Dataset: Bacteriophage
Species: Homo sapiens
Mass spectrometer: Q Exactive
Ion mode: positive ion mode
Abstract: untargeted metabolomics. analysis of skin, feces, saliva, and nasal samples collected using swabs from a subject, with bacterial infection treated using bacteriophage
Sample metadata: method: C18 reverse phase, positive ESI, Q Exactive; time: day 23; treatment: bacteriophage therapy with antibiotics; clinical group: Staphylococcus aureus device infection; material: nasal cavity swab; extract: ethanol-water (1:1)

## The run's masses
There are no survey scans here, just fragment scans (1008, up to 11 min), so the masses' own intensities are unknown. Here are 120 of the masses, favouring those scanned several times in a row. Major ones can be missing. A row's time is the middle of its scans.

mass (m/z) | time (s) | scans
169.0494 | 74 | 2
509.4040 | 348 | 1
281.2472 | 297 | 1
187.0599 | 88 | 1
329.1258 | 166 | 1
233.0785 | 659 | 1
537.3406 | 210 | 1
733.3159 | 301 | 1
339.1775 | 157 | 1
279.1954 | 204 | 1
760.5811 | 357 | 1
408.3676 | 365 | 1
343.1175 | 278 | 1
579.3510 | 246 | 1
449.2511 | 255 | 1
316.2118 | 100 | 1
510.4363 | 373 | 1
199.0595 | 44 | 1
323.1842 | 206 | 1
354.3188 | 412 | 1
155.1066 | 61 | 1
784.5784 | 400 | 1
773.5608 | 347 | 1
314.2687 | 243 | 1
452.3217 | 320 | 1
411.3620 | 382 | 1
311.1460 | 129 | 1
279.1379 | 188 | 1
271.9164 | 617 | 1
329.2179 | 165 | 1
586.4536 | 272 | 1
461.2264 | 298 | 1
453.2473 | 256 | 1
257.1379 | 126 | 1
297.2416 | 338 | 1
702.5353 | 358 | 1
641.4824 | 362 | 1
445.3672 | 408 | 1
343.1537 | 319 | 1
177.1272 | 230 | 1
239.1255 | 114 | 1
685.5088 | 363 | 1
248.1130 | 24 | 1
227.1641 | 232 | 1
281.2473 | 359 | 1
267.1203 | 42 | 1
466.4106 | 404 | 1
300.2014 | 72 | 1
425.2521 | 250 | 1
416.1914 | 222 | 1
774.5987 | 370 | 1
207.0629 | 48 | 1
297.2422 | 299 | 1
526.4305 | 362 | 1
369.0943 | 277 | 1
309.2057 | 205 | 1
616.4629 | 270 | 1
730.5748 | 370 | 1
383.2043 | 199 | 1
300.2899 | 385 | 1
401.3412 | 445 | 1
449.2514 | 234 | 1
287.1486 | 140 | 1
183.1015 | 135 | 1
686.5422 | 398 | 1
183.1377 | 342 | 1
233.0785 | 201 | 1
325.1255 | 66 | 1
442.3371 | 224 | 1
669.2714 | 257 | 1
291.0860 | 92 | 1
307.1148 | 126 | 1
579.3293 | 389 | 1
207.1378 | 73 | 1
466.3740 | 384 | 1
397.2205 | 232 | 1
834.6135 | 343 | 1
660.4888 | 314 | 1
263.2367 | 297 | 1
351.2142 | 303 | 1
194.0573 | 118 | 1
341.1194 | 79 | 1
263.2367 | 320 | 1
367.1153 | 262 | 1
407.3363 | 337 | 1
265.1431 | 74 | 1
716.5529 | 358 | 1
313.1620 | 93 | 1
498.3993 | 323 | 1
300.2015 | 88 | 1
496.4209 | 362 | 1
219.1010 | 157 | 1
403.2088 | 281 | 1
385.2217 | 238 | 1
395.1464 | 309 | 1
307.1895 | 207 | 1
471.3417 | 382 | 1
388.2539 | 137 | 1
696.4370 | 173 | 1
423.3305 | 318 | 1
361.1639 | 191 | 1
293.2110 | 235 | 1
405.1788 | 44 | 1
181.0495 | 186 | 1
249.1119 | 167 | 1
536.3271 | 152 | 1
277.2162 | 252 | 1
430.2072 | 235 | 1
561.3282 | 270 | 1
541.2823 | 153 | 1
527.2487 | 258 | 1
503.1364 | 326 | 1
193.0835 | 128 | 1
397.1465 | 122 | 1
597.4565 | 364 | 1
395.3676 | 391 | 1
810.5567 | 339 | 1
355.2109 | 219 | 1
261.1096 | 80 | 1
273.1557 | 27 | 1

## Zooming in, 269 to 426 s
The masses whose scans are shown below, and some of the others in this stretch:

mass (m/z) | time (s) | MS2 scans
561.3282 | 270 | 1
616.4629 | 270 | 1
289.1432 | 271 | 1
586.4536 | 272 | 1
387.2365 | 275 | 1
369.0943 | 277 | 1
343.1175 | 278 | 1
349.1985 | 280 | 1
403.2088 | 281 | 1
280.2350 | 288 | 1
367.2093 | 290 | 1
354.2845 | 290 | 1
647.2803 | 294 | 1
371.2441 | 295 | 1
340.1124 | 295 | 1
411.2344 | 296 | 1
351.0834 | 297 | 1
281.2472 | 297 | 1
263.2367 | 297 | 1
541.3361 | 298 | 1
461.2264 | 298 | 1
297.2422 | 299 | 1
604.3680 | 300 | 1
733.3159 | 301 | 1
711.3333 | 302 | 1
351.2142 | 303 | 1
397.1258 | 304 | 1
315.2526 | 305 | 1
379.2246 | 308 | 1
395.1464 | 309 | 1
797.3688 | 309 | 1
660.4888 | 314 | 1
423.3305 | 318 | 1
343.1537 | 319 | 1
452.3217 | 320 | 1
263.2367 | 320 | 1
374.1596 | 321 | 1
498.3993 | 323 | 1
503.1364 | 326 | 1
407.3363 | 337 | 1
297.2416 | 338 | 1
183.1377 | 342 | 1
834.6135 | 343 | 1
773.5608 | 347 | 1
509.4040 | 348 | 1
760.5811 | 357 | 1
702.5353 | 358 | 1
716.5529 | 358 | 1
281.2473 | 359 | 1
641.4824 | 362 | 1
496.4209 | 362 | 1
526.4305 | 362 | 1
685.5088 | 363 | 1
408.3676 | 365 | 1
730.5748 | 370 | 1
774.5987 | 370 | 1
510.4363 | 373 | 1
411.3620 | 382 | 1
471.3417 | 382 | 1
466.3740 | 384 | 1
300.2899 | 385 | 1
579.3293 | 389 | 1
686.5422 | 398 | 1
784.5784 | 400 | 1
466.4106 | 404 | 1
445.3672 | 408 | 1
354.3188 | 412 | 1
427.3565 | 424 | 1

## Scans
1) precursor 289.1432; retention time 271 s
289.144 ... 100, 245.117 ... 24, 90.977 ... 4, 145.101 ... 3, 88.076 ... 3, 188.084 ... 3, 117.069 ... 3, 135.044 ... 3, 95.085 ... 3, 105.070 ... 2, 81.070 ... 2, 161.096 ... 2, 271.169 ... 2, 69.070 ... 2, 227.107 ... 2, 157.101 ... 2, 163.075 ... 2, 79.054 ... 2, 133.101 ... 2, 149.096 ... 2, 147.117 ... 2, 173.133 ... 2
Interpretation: The ion is C17H21O4+. Confidence 0.99.
Annotated peaks:
69.070 C5H9+
79.054 C6H7+
81.070 C6H9+
95.085 C7H11+ (C10H10O4 lost)
105.070 C8H9+ (C9H12O4 lost)
117.069 C9H9+ (C8H12O4 lost)
133.101 C10H13+ (C7H8O4 lost)
135.044 C8H7O2+ (C9H14O2 lost)
145.101 C11H13+ (C6H8O4 lost)
147.117 C11H15+ (C6H6O4 lost)
149.096 C10H13O+ (C7H8O3 lost)
157.101 C12H13+ (C5H8O4 lost)
161.096 C11H13O+ (C6H8O3 lost)
163.075 C10H11O2+ (C7H10O2 lost)
173.133 C13H17+ (C4H4O4 lost)
188.084 C12H12O2+•
227.107 C15H15O2+ (C2H6O2 lost)
245.117 C15H17O3+ (C2H4O lost)
289.144 C17H21O4+ (precursor)

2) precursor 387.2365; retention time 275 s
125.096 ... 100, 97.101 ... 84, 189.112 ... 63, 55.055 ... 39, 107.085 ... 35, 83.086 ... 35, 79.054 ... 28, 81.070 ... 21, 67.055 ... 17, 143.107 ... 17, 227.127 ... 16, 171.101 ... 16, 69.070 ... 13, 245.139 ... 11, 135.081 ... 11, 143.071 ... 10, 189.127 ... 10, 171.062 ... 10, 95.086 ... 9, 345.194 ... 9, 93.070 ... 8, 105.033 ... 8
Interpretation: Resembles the [M+H]+ spectrum of Dibutyl nonanedioate (CCCCOC(=O)CCCCCCCC(=O)OCCCC, m/z 301.2373); the precursor differs by +C3H2O3. So [M+H]+ of C20H34O7. The formula is firmer than the structure.
Annotated peaks:
55.055 C4H7+
67.055 C5H7+
69.070 C5H9+
79.054 C6H7+
81.070 C6H9+
83.086 C6H11+
93.070 C7H9+
97.101 C7H13+
107.085 C8H11+
125.096 C8H13O+
135.081 C9H11O+
143.071 C7H11O3+
143.107 C8H15O2+
171.101 C9H15O3+

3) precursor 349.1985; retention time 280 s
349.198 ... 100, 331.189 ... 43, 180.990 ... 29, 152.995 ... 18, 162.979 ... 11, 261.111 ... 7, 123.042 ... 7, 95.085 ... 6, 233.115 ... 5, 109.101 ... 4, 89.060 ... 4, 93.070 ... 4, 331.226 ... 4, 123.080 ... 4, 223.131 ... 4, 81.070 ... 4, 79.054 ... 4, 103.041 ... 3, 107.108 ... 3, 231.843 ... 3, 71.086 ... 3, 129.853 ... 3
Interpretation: Likely formula C18H30O5 ([M+Na]+, ion C18H30NaO5+). Confidence 0.93.
Annotated peaks:
71.086 C5H11+
79.054 C6H7+
81.070 C6H9+
93.070 C7H9+
95.085 C7H11+
109.101 C8H13+
123.042 C5H8NaO2+
123.080 C8H11O+
223.131 C11H20NaO3+ (C7H10O2 lost)
233.115 C12H18NaO3+ (C6H12O2 lost)
331.189 C18H28NaO4+ (H2O lost)
349.198 C18H30NaO5+ (precursor)

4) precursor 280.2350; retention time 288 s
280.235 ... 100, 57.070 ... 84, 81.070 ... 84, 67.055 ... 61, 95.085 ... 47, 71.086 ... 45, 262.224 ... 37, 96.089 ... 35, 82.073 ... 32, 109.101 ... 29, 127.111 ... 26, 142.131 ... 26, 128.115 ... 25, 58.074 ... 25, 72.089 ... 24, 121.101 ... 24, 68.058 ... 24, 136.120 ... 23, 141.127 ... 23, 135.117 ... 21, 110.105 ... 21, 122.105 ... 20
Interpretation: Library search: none. Formula: undetermined. Neutral losses: H2O to 262.224. Small ions: 141.127 C9H17O+, 71.086 C5H11+, 67.055 C5H7+, 57.070 C4H9+.

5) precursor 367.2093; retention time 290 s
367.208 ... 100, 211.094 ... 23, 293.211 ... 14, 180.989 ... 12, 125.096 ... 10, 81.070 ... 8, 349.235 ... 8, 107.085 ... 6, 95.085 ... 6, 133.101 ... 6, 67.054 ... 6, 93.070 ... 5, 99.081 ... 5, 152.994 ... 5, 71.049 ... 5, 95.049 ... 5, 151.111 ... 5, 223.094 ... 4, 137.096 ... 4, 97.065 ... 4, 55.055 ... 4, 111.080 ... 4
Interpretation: Likely formula C18H32O6 ([M+Na]+, ion C18H32NaO6+). Confidence 0.90.
Annotated peaks:
55.055 C4H7+
67.054 C5H7+
71.049 C4H7O+
81.070 C6H9+
93.070 C7H9+
95.049 C6H7O+
95.085 C7H11+
97.065 C6H9O+
99.081 C6H11O+
107.085 C8H11+
111.080 C7H11O+
125.096 C8H13O+
133.101 C10H13+
137.096 C9H13O+
151.111 C10H15O+
211.094 C9H16NaO4+ (C9H16O2 lost)
223.094 C10H16NaO4+ (C8H16O2 lost)
293.211 C18H29O3+
367.208 C18H32NaO6+ (precursor)

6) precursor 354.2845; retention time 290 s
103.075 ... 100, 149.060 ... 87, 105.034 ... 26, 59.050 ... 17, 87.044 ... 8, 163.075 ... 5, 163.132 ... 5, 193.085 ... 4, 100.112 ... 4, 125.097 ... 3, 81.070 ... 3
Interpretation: Ion formula probably C17H40NO6+. Confidence 0.64.
Possible structures for C17H36O6 [M+NH4]+ (probability):
CCCCOCCOCCOCOCCOCCOCCCC 0.34
not listed 0.66
Annotated peaks:
59.050 C3H7O+
87.044 C4H7O2+
103.075 C5H11O2+
105.034 C7H5O+
163.132 C8H19O3+ (C9H21NO3 lost)

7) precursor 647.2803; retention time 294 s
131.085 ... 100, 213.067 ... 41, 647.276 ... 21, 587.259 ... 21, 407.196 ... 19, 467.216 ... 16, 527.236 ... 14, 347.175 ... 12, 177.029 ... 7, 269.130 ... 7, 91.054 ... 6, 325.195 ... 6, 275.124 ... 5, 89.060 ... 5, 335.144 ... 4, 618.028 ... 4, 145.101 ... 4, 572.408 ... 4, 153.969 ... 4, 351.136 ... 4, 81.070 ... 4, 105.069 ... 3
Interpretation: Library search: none. Formula: undetermined. Neutral losses: C2H4O2 to 587.259, C6H12O6 to 467.216. Small ions: 131.085 C10H11+, 91.054 C7H7+.

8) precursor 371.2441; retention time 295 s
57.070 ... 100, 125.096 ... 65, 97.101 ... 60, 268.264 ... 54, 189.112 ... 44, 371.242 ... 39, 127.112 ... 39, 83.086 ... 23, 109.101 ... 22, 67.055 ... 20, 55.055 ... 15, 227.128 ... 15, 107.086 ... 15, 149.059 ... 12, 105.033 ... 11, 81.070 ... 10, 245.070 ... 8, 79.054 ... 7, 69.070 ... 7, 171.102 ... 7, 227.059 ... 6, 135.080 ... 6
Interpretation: Ion formula probably C20H35O6+. Confidence 0.88.
Annotated peaks:
55.055 C4H7+
57.070 C4H9+
67.055 C5H7+
69.070 C5H9+
79.054 C6H7+
81.070 C6H9+
83.086 C6H11+
97.101 C7H13+
105.033 C7H5O+
107.086 C8H11+
109.101 C8H13+
125.096 C8H13O+
127.112 C8H15O+
135.080 C9H11O+
149.059 C9H9O2+
171.102 C9H15O3+
189.112 C9H17O4+ (C11H18O2 lost)
227.128 C12H19O4+ (C8H16O2 lost)
371.242 C20H35O6+ (precursor)

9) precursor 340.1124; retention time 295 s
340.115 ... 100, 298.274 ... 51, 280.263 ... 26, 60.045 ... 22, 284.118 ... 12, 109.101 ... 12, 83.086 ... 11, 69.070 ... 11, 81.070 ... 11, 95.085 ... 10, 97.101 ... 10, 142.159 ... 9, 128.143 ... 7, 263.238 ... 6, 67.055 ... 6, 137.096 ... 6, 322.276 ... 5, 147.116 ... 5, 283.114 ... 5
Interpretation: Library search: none. Formula: undetermined. Small ions: 147.116 C11H15+, 137.096 C9H13O+, 128.143 C8H18N+, 109.101 C8H13+, 97.101 C7H13+, 95.085 C7H11+, 83.086 C6H11+, 81.070 C6H9+, 69.070 C5H9+, 67.055 C5H7+, 60.045 C2H6NO+.

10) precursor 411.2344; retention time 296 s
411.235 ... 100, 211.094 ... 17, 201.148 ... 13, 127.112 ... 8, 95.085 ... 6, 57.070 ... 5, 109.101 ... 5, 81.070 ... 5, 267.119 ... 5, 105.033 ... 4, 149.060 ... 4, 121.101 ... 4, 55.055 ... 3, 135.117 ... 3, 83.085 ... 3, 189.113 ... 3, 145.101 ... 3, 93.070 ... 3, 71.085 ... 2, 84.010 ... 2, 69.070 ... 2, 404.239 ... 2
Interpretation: Ion formula probably C20H36NaO7+.
Annotated peaks:
55.055 C4H7+
57.070 C4H9+
69.070 C5H9+
71.085 C5H11+
81.070 C6H9+
83.085 C6H11+
93.070 C7H9+
95.085 C7H11+
105.033 C7H5O+
109.101 C8H13+
121.101 C9H13+
127.112 C8H15O+
135.117 C10H15+
145.101 C11H13+
149.060 C9H9O2+
201.148 C11H21O3+
211.094 C9H16NaO4+
411.235 C20H36NaO7+ (precursor)

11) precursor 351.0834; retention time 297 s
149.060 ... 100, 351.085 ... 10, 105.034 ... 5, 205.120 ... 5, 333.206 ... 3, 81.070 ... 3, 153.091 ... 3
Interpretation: Ion formula probably C18H16NaO6+. Confidence 0.57.
Annotated peaks:
105.034 C7H5O+
149.060 C9H9O2+
351.085 C18H16NaO6+ (precursor)

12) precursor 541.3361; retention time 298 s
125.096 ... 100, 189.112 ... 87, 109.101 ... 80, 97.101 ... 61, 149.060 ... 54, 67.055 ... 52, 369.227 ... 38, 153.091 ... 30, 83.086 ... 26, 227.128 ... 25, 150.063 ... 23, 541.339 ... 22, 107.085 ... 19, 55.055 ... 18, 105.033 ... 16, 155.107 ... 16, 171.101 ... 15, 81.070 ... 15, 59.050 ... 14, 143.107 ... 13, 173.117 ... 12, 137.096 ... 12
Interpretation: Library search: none. Candidate ion formulas, none certain: C29H49O9+, score 0.74. If C29H49O9+: peaks explained: 369.227 C20H33O6+, 227.128 C12H19O4+, 189.112 C9H17O4+, 173.117 C9H17O3+, 171.101 C9H15O3+, 155.107 C9H15O2+, 153.091 C9H13O2+, 149.060 C9H9O2+, 143.107 C8H15O2+, 137.096 C9H13O+, 125.096 C8H13O+, 109.101 C8H13+, 107.085 C8H11+, 105.033 C7H5O+, 97.101 C7H13+, 83.086 C6H11+, 81.070 C6H9+, 67.055 C5H7+, 59.050 C3H7O+, 55.055 C4H7+.

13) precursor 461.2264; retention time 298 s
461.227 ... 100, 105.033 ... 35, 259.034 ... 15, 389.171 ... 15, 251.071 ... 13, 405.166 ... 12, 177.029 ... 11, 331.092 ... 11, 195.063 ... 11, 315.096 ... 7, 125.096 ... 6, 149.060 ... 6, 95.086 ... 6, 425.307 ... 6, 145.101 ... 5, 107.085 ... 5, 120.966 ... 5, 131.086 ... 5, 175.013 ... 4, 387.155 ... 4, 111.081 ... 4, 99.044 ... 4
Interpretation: Ion formula probably C20H39NaO8P+. Another ion of the same compound would help confirm this. Confidence 0.55.
Annotated peaks:
95.086 C7H11+
99.044 C5H7O2+
105.033 C7H5O+
107.085 C8H11+
111.081 C7H11O+
125.096 C8H13O+
131.086 C10H11+
145.101 C11H13+
149.060 C9H9O2+
175.013 C4H9NaO4P+
177.029 C4H11NaO4P+
195.063 C8H12NaO4+
259.034 C8H13NaO6P+
315.096 C12H21NaO6P+ (C8H18O2 lost)
331.092 C12H21NaO7P+ (C8H18O lost)
387.155 C16H29NaO7P+ (C4H10O lost)
389.171 C16H31NaO7P+ (C4H8O lost)
405.166 C16H31NaO8P+ (C4H8 lost)
461.227 C20H39NaO8P+ (precursor)

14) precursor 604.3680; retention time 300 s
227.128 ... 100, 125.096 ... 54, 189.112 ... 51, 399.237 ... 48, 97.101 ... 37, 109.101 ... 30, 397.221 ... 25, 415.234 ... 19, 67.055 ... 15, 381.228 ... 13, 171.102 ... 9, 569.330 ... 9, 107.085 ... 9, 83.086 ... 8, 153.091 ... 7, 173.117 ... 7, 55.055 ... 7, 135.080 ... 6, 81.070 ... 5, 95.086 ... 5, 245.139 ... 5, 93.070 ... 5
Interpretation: Ion formula probably C30H54NO11+.
Annotated peaks:
55.055 C4H7+
67.055 C5H7+
81.070 C6H9+
83.086 C6H11+
93.070 C7H9+
95.086 C7H11+
97.101 C7H13+
107.085 C8H11+
109.101 C8H13+
125.096 C8H13O+
135.080 C9H11O+
153.091 C9H13O2+
171.102 C9H15O3+
173.117 C9H17O3+
189.112 C9H17O4+
227.128 C12H19O4+
245.139 C12H21O5+
381.228 C21H33O6+
397.221 C21H33O7+
399.237 C21H35O7+
415.234 C21H35O8+ (C9H19NO3 lost)
569.330 C30H49O10+ (H2O + NH3 lost)

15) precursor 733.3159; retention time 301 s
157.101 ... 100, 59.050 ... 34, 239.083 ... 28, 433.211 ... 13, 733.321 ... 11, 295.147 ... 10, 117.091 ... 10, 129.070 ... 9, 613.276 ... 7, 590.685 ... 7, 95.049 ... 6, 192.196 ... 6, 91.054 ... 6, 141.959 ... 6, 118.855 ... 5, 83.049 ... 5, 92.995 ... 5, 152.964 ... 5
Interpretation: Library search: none. Formula: undetermined. Small ions: 157.101 C12H13+, 117.091 C6H13O2+, 95.049 C6H7O+, 91.054 C7H7+, 83.049 C5H7O+, 59.050 C3H7O+.

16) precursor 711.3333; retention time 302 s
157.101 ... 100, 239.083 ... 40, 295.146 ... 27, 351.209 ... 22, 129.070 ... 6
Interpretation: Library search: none. Formula: undetermined. Small ions: 157.101 C12H13+, 129.070 C10H9+.

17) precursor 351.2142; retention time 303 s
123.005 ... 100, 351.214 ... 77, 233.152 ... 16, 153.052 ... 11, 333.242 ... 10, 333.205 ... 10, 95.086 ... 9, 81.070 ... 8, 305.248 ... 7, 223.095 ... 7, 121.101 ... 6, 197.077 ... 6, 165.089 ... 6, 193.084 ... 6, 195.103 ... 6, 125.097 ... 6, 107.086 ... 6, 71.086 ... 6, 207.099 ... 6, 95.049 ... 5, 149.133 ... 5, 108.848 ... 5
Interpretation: Ion formula probably C18H32NaO5+. Confidence 0.54.
Annotated peaks:
71.086 C5H11+
81.070 C6H9+
95.049 C6H7O+
95.086 C7H11+
107.086 C8H11+
121.101 C9H13+
123.005 C4H4NaO3+
125.097 C8H13O+
149.133 C11H17+
153.052 C6H10NaO3+ (C12H22O2 lost)
165.089 C8H14NaO2+ (C10H18O3 lost)
193.084 C9H14NaO3+ (C9H18O2 lost)
207.099 C10H16NaO3+ (C8H16O2 lost)
223.095 C10H16NaO4+ (C8H16O lost)
233.152 C13H22NaO2+ (C5H10O3 lost)
333.205 C18H30NaO4+ (H2O lost)
351.214 C18H32NaO5+ (precursor)

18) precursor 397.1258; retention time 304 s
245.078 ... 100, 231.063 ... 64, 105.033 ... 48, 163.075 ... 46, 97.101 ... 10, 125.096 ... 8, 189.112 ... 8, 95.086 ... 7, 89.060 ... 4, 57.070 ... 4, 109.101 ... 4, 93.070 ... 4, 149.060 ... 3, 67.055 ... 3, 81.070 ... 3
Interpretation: Likely formula C20H22O7 ([M+Na]+, ion C20H22NaO7+). Confidence 0.73.
Annotated peaks:
57.070 C4H9+
89.060 C4H9O2+
95.086 C7H11+
97.101 C7H13+
105.033 C7H5O+
125.096 C8H13O+
163.075 C10H11O2+
189.112 C9H17O4+
231.063 C11H12NaO4+ (C9H10O3 lost)
245.078 C12H14NaO4+ (C8H8O3 lost)

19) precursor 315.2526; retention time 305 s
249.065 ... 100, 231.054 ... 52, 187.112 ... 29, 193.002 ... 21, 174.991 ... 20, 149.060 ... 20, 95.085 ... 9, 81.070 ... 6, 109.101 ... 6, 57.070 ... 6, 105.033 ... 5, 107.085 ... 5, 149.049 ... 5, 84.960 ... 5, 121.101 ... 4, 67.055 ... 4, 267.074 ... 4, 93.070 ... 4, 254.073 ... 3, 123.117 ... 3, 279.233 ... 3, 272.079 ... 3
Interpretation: The ion is C18H35O4+. This scan alone may not settle the call. Much of the strong signal is not assigned to this ion.

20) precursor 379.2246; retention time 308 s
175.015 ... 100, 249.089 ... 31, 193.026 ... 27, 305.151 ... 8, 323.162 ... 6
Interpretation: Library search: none. Candidate ion formulas, none certain: C18H36O6P+, score 0.45.

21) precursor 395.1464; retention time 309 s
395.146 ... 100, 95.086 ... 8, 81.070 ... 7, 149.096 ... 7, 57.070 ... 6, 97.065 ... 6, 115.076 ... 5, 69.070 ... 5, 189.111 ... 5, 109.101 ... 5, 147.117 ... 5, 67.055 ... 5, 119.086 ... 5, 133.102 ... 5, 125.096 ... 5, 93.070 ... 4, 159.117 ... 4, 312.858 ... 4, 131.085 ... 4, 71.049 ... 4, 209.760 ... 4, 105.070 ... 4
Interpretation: Ion formula probably C21H24NaO6+. Confidence 0.66.
Possible structures for C21H24O6 [M+Na]+ (probability):
C=C1C2(C(C)C)OC2C2OC23C12OC2CC1(O)C2=C(CCC13C)C(=O)OC2 0.08
CC1OC(=O)C2=C1C1CC3OC34C(=O)C3(C(C)C)OC3C3OC34C1(C)CC2 0.06
not listed 0.86
Annotated peaks:
57.070 C4H9+
67.055 C5H7+
69.070 C5H9+
71.049 C4H7O+
81.070 C6H9+
93.070 C7H9+
95.086 C7H11+
97.065 C6H9O+
105.070 C8H9+
109.101 C8H13+
115.076 C6H11O2+
119.086 C9H11+
125.096 C8H13O+
131.085 C10H11+
133.102 C10H13+
147.117 C11H15+
149.096 C10H13O+
159.117 C12H15+
189.111 C9H17O4+
395.146 C21H24NaO6+ (precursor)

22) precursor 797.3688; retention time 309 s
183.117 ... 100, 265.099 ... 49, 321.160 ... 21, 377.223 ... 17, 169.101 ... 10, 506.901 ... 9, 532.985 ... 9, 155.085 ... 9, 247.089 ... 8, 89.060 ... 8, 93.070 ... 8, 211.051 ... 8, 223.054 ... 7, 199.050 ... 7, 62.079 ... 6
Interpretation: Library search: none. Formula: undetermined. Small ions: 169.101 C13H13+, 155.085 C12H11+, 93.070 C7H9+.

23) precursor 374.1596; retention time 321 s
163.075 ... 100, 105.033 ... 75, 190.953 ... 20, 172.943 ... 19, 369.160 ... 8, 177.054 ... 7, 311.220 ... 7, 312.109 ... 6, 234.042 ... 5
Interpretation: Likely formula C20H20O6 ([M+NH4]+, ion C20H24NO6+). Confidence 0.93. Class: Benzene and substituted derivatives.
Annotated peaks:
105.033 C7H5O+
163.075 C10H11O2+
177.054 C10H9O3+ (C10H15NO3 lost)

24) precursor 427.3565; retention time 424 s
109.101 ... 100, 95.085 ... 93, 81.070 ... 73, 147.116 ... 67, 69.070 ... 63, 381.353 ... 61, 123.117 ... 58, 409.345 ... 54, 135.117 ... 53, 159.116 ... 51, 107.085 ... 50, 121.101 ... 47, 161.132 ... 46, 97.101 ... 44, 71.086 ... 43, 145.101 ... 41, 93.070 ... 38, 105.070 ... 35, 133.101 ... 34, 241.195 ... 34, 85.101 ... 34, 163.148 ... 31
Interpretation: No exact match. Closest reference: 22R-hydroxycholesterol (LMST01010086), CC(C)CCC(O)C(C)C1CCC2C3CC=C4CC(O)CCC4(C)C3CCC12C ([M+H-H2O]+ 385.3465), shifted by +42.0106 (+C2H2O). Ion formula C29H47O2+. The link is tentative.
Annotated peaks:
69.070 C5H9+
71.086 C5H11+
81.070 C6H9+
93.070 C7H9+
95.085 C7H11+
97.101 C7H13+
105.070 C8H9+
107.085 C8H11+
109.101 C8H13+
121.101 C9H13+
123.117 C9H15+
133.101 C10H13+
135.117 C10H15+
145.101 C11H13+
147.116 C11H15+
159.116 C12H15+
161.132 C12H17+
163.148 C12H19+
241.195 C18H25+ (C11H22O2 lost)

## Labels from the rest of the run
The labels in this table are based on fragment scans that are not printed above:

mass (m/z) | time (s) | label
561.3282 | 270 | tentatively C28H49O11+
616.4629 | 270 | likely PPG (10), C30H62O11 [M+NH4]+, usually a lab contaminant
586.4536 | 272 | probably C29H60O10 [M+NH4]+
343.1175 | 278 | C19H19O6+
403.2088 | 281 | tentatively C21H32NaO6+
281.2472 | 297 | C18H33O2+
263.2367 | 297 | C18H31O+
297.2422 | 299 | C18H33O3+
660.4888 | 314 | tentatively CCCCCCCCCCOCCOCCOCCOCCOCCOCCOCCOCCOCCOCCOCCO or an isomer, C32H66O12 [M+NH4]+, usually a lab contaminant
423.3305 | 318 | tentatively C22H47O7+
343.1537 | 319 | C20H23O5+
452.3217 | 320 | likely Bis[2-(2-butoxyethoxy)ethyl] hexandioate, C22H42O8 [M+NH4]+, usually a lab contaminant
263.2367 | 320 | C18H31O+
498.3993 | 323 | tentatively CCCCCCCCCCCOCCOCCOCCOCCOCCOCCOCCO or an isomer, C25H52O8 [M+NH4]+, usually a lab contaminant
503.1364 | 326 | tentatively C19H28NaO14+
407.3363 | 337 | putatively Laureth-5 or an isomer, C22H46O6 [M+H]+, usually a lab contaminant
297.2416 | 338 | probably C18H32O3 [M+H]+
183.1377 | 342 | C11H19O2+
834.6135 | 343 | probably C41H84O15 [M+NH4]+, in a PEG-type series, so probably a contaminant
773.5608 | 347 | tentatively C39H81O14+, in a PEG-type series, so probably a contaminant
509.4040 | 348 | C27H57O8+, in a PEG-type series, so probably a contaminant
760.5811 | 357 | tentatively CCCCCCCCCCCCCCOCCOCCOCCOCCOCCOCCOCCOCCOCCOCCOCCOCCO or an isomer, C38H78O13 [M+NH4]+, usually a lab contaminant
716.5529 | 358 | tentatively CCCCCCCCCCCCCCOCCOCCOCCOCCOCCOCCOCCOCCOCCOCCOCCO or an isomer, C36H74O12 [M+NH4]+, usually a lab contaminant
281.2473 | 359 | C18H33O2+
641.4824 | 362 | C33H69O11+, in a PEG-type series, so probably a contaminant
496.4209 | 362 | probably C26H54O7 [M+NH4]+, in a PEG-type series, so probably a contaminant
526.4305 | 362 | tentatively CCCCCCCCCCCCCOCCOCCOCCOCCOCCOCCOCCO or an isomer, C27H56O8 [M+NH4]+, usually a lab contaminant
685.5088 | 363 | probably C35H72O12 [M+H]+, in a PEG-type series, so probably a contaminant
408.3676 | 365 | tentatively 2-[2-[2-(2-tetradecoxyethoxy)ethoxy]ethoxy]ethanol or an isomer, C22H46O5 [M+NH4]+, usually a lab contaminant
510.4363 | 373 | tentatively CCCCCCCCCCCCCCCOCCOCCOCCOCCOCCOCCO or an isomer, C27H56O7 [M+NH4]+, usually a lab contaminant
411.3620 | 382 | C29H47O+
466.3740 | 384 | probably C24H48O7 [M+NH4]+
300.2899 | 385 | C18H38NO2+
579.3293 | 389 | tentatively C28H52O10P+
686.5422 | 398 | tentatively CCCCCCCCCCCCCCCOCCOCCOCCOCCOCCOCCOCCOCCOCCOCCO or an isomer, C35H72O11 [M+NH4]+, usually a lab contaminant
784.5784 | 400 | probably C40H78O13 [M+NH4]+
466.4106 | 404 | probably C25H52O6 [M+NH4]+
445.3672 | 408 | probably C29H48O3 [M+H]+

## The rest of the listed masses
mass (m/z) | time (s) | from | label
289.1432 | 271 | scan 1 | C17H21O4+
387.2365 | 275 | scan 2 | probably C20H34O7 [M+H]+
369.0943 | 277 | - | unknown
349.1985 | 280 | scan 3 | probably C18H30O5 [M+Na]+
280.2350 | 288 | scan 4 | unknown
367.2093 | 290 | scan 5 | probably C18H32O6 [M+Na]+
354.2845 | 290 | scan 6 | tentatively C17H40NO6+
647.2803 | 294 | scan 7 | unknown
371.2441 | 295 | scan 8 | tentatively C20H35O6+
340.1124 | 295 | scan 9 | unknown
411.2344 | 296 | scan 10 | tentatively C20H36NaO7+
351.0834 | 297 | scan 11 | tentatively C18H16NaO6+
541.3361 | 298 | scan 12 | unknown
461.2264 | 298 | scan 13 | tentatively C20H39NaO8P+
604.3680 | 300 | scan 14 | tentatively C30H54NO11+
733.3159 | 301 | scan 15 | unknown
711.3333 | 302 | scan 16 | unknown
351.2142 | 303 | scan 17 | tentatively C18H32NaO5+
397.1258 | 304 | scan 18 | probably C20H22O7 [M+Na]+
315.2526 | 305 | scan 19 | probably C18H35O4+ (the spectrum may be mixed)
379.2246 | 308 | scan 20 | unknown
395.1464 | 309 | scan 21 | tentatively C21H24NaO6+
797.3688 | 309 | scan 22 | unknown
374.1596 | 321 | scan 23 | probably C20H20O6 [M+NH4]+
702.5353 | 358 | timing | probably [M+NH4]+ of the molecule that gives 685.5088 (C35H72O12), in a PEG-type series, so probably a contaminant
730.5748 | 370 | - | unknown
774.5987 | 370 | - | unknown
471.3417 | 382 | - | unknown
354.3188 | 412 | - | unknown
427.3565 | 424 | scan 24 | C29H47O2+

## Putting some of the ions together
- At 363 s, 2 masses probably come from one molecule, C35H72O12, in a PEG-type series, so probably a contaminant: 685.5088 [M+H]+ and 702.5353 [M+NH4]+.